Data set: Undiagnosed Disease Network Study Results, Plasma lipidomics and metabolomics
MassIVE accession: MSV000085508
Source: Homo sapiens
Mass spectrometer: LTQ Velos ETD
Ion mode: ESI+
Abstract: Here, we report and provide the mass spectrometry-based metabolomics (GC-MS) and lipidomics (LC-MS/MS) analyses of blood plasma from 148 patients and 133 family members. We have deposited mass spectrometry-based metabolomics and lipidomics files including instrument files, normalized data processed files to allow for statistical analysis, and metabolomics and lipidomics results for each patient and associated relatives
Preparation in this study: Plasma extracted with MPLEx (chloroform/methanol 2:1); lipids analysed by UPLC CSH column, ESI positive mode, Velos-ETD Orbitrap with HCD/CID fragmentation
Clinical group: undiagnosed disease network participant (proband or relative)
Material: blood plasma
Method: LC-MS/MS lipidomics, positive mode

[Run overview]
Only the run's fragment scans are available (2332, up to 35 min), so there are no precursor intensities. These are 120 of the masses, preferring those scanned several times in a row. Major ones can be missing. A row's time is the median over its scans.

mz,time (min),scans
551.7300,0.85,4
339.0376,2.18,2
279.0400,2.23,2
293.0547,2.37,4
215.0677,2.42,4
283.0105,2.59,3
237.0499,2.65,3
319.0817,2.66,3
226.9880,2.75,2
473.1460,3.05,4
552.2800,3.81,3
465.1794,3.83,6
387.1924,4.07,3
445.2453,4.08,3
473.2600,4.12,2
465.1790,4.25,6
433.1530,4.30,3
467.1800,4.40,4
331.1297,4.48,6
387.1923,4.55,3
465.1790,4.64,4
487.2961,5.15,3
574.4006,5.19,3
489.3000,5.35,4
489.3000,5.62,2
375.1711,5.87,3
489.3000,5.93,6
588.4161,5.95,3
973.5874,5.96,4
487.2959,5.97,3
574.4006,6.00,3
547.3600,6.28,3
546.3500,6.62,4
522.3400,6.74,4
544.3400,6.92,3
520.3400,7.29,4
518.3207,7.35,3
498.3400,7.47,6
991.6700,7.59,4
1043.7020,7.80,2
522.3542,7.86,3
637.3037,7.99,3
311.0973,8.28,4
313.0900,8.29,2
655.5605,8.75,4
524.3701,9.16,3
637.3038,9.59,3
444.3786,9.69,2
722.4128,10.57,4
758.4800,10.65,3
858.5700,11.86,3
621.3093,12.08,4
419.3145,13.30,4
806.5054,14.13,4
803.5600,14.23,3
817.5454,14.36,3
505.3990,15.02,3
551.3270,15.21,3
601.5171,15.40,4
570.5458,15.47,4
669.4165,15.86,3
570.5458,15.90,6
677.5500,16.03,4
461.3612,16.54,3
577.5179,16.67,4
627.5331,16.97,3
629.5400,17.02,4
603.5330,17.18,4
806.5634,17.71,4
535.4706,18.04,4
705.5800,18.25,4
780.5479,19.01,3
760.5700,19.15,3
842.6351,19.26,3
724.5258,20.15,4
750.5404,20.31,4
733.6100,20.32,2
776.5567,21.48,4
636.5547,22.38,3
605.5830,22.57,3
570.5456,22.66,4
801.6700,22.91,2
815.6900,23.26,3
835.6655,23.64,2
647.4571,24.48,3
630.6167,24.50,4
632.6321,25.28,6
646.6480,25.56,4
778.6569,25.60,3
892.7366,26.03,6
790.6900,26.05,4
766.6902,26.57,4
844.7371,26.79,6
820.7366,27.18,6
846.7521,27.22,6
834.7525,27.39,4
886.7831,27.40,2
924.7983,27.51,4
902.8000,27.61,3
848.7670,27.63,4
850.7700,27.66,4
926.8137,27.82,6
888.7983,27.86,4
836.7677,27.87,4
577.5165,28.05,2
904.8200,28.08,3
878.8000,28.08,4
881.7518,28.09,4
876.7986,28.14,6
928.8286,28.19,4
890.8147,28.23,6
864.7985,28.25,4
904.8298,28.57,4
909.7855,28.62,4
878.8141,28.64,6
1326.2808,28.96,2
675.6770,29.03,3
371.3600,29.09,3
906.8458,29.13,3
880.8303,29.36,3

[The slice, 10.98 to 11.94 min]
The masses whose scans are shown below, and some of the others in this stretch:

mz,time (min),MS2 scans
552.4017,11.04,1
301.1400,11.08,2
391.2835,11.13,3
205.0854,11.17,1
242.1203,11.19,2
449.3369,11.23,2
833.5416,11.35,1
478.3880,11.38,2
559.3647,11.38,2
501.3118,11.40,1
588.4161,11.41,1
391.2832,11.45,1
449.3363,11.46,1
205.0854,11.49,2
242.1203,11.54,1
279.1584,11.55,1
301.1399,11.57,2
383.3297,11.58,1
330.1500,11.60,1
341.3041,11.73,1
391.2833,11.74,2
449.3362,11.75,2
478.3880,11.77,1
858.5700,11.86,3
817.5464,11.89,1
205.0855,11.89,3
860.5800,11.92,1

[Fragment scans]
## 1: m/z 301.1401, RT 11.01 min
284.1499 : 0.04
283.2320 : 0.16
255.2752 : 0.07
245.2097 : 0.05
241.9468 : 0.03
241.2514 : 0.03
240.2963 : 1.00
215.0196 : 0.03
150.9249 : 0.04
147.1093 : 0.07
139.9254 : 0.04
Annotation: Best ion formula, uncertain: C16H22NaO4+. This scan alone may not settle the call.

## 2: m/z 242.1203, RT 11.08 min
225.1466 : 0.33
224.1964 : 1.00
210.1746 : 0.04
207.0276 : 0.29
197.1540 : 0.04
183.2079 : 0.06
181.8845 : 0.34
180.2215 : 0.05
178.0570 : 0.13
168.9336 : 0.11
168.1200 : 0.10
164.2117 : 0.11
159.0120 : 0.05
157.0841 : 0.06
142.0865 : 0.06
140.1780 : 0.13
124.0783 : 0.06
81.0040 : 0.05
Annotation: Precursor loses C2H2O3 to 168.1200. Low-mass fragments fit 142.0865 C7H12NO2+. No confident formula. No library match.

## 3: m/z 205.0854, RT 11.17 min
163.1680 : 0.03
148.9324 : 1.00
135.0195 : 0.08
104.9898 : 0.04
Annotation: Best ion formula, uncertain: C12H13O3+. This scan alone may not settle the call. Some main peaks are unassigned, so the spectrum may be mixed.

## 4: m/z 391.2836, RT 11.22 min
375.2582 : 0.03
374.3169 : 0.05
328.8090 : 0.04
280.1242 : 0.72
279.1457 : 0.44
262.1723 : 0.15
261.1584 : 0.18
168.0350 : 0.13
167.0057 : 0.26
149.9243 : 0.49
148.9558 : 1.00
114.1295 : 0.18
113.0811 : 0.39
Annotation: Best ion formula, uncertain: C24H39O4+. This scan alone may not settle the call. Some main peaks are unassigned, so the spectrum may be mixed.

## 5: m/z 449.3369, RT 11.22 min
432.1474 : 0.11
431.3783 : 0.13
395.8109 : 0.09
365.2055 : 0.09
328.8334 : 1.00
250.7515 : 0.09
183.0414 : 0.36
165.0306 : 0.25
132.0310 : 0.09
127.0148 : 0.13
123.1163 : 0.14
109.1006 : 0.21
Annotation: Best ion formula, uncertain: C26H45N2O4+. This scan alone may not settle the call.

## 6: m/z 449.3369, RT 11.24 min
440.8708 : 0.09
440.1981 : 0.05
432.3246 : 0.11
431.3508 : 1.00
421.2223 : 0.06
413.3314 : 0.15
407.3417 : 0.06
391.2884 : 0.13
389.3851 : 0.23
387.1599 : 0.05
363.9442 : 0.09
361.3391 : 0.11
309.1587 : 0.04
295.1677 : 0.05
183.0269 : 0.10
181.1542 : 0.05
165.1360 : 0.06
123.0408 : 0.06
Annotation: Best ion formula, uncertain: C26H45N2O4+. This scan alone may not settle the call. Some main peaks are unassigned, so the spectrum may be mixed.

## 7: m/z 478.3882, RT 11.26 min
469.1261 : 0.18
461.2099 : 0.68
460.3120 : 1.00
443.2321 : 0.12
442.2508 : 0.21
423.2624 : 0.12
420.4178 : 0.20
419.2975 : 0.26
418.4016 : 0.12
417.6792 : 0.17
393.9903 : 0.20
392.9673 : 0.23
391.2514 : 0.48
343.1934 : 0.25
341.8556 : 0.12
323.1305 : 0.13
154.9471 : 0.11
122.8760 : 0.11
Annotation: Best ion formula, uncertain: C29H52NO4+. This scan alone may not settle the call. Some main peaks are unassigned, so the spectrum may be mixed.

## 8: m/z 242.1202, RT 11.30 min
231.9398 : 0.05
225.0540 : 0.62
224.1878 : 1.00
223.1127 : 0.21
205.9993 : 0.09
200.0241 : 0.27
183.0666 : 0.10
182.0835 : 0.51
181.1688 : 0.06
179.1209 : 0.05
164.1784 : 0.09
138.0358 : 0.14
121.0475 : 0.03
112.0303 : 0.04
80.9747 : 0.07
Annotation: Best ion formula, uncertain: C12H20NO2S+. This scan alone may not settle the call. Some main peaks are unassigned, so the spectrum may be mixed.

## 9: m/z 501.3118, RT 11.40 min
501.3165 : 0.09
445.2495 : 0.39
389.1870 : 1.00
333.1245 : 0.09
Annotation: C30H46O4P+; most likely C30H45O4P as [M+H]+. No structure assigned. Confidence 0.78.
Peak formulas, by exact mass: 333.1245 = C18H22O4P+ loss of C12H24 | 389.1870 = C22H30O4P+ loss of C8H16 | 445.2495 = C26H38O4P+ loss of C4H8 | 501.3165 = precursor
Structure candidates for C30H45O4P [M+H]+, most likely first: CC1c2cc(C(C)(C)C)cc(C(C)(C)C)c2OP(=O)(O)Oc2c1cc(C(C)(C)C)cc2C(C)(C)C (0.22) | Cc1c(C(C)(C)C)cc(C(C)(C)C)c2c1-c1c(C)c(C(C)(C)C)cc(C(C)(C)C)c1OP(=O)(O)O2 (0.06) | CC(C)(C)c1cc2c(c(C(C)(C)C)c1)OP(=O)(O)Oc1c(cc(C(C)(C)C)cc1C(C)(C)C)CC2 (0.04) | something else (0.68)

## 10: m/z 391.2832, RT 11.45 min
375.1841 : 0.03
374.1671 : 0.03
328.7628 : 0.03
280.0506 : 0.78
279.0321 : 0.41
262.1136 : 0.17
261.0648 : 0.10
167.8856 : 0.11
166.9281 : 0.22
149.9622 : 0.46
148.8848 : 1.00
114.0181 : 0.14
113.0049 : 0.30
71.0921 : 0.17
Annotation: Best ion formula, uncertain: C24H39O4+. This scan alone may not settle the call. Some main peaks are unassigned, so the spectrum may be mixed.

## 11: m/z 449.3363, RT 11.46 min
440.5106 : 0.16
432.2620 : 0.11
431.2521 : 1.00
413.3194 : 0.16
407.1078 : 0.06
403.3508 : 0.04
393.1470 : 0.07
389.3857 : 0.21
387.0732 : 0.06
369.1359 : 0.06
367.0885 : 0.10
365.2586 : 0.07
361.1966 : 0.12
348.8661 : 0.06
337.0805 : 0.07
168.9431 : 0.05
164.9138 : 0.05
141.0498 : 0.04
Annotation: Composition C26H45N2O4+; not identified further. This scan alone may not settle the call. Some main peaks are unassigned, so the spectrum may be mixed.

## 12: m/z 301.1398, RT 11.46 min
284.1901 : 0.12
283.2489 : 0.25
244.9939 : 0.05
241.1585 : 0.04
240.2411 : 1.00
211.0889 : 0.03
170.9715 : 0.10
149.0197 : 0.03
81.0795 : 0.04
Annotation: Composition C16H22NaO4+; not identified further. This ion alone may not settle the call.

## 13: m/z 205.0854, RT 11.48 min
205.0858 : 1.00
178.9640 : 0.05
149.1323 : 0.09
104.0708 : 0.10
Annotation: Best ion formula, uncertain: C12H13O3+.

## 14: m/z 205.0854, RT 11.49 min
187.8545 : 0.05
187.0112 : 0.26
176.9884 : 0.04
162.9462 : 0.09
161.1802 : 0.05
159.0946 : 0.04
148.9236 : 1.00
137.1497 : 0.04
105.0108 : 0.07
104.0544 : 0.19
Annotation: Best ion formula, uncertain: C12H13O3+. This scan alone may not settle the call. Some main peaks are unassigned, so the spectrum may be mixed.

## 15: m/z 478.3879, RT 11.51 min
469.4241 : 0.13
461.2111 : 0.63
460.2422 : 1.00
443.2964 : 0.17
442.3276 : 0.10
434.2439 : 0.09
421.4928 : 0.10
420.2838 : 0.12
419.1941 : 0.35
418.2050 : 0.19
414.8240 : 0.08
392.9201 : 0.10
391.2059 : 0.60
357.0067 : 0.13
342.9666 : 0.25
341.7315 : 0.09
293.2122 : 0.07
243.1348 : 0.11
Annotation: Best ion formula, uncertain: C29H52NO4+. Some main peaks are unassigned, so the spectrum may be mixed.

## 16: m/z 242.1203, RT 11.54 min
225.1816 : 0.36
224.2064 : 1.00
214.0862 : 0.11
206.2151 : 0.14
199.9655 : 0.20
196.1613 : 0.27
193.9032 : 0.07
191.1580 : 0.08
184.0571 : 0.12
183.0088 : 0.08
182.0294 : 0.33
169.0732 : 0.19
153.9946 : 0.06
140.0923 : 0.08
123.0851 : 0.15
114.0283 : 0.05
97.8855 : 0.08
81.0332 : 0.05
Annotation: Best ion formula, uncertain: C12H20NO2S+. This scan alone may not settle the call. Some main peaks are unassigned, so the spectrum may be mixed.

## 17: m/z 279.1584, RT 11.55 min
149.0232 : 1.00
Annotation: Tentatively Dibutyl phthalate, CCCCOC(=O)c1ccccc1C(=O)OCCCC or a related isomer (C16H22O4, [M+H]+). Confidence 0.52. Class: Benzene and substituted derivatives.
Peak formulas, by exact mass: 149.0232 = C8H5O3+ loss of C8H18O

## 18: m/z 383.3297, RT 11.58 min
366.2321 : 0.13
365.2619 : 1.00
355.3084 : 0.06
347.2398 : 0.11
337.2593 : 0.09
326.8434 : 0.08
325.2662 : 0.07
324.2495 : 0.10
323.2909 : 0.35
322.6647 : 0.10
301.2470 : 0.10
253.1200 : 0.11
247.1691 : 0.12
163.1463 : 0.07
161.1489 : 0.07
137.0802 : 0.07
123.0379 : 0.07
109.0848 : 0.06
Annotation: Best ion formula, uncertain: C27H43O+. This ion alone may not settle the call.

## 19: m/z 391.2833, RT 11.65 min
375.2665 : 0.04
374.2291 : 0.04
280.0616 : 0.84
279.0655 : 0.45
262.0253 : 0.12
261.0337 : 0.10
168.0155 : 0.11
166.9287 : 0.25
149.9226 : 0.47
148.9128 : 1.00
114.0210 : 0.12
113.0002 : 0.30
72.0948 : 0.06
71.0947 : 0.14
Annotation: Best ion formula, uncertain: C24H39O4+. This scan alone may not settle the call. Some main peaks are unassigned, so the spectrum may be mixed.

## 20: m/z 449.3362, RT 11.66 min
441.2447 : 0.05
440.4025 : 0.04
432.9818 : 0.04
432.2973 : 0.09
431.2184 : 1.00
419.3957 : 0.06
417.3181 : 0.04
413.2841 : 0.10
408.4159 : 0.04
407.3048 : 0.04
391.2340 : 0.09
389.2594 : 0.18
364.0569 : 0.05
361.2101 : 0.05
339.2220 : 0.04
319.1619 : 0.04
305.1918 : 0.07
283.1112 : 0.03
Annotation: Best ion formula, uncertain: C26H45N2O4+. This scan alone may not settle the call. Some main peaks are unassigned, so the spectrum may be mixed.

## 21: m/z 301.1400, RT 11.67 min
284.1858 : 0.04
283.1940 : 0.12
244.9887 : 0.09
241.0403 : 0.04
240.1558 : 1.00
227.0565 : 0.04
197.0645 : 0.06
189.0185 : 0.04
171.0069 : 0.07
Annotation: Best ion formula, uncertain: C16H22NaO4+. This scan alone may not settle the call.

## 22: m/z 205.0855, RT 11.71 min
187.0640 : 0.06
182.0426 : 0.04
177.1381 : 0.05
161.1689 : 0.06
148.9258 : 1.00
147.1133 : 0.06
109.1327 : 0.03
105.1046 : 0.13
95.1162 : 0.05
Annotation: Best ion formula, uncertain: C12H13O3+. This scan alone may not settle the call. Some main peaks are unassigned, so the spectrum may be mixed.

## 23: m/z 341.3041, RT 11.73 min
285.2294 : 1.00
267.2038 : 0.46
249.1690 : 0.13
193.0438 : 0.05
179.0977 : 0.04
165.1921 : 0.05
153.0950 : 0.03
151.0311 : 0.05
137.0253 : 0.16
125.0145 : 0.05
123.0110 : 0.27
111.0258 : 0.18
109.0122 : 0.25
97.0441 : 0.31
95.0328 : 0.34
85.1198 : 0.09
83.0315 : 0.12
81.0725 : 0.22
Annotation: Composition C21H41O3+; not identified further. This scan alone may not settle the call. Some main peaks are unassigned, so the spectrum may be mixed.

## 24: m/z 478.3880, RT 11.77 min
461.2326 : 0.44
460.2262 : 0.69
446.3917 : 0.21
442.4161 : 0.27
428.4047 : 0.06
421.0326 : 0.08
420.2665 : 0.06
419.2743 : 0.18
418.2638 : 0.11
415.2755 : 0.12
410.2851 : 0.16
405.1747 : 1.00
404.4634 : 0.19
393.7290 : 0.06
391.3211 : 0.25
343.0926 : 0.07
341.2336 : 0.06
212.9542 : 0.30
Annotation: Best ion formula, uncertain: C29H52NO4+. This scan alone may not settle the call. Some main peaks are unassigned, so the spectrum may be mixed.

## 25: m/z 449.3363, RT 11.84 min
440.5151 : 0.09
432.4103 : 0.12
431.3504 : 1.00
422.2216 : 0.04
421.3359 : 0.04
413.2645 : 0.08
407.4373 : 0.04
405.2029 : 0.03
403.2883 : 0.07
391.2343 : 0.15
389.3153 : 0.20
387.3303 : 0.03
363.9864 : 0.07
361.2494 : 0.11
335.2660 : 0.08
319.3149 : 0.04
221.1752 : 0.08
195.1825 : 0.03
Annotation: Best ion formula, uncertain: C26H45N2O4+. This scan alone may not settle the call. Some main peaks are unassigned, so the spectrum may be mixed.

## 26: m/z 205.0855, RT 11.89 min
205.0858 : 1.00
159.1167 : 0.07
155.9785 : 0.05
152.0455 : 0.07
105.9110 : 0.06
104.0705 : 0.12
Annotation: Best ion formula, uncertain: C12H13O3+. This scan alone may not settle the call.

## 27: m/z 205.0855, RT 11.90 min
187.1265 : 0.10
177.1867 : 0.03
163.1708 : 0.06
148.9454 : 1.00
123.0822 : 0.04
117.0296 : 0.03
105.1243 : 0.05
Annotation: Best ion formula, uncertain: C12H13O3+. This scan alone may not settle the call. Some main peaks are unassigned, so the spectrum may be mixed.

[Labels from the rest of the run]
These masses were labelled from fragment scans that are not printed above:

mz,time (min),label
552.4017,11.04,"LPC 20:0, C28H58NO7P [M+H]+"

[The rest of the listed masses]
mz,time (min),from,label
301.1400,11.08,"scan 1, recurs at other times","tentatively C16H22NaO4+ (perhaps background, or a peak's tail)"
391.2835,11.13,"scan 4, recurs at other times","tentatively C24H39O4+ (the spectrum may be mixed) (perhaps background, or a peak's tail)"
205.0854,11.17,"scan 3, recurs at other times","tentatively C12H13O3+ (the spectrum may be mixed) (perhaps background, or a peak's tail)"
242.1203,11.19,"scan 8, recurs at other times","tentatively C12H20NO2S+ (the spectrum may be mixed) (perhaps background, or a peak's tail)"
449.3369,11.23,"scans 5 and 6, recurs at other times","tentatively C26H45N2O4+ (perhaps background, or a peak's tail)"
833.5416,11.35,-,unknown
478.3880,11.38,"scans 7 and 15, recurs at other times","tentatively C29H52NO4+ (the spectrum may be mixed) (perhaps background, or a peak's tail)"
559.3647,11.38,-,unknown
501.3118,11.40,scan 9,probably C30H45O4P [M+H]+
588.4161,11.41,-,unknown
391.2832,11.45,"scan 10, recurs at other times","tentatively C24H39O4+ (the spectrum may be mixed) (perhaps background, or a peak's tail)"
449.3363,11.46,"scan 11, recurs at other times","probably C26H45N2O4+ (the spectrum may be mixed) (perhaps background, or a peak's tail)"
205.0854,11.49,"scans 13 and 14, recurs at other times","tentatively C12H13O3+ (perhaps background, or a peak's tail)"
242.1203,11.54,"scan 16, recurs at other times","tentatively C12H20NO2S+ (the spectrum may be mixed) (perhaps background, or a peak's tail)"
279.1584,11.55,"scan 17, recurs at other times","tentatively Dibutyl phthalate or an isomer, C16H22O4 [M+H]+, usually a lab contaminant (perhaps background, or a peak's tail)"
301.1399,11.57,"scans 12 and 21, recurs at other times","probably C16H22NaO4+ (perhaps background, or a peak's tail)"
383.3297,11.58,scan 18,tentatively C27H43O+
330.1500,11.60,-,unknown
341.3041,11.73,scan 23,probably C21H41O3+ (the spectrum may be mixed)
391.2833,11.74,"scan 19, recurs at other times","tentatively C24H39O4+ (the spectrum may be mixed) (perhaps background, or a peak's tail)"
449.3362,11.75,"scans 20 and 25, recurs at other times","tentatively C26H45N2O4+ (the spectrum may be mixed) (perhaps background, or a peak's tail)"
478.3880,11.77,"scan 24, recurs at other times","tentatively C29H52NO4+ (the spectrum may be mixed) (perhaps background, or a peak's tail)"
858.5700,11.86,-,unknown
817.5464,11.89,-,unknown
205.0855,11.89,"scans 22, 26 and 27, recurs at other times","tentatively C12H13O3+ (the spectrum may be mixed) (perhaps background, or a peak's tail)"
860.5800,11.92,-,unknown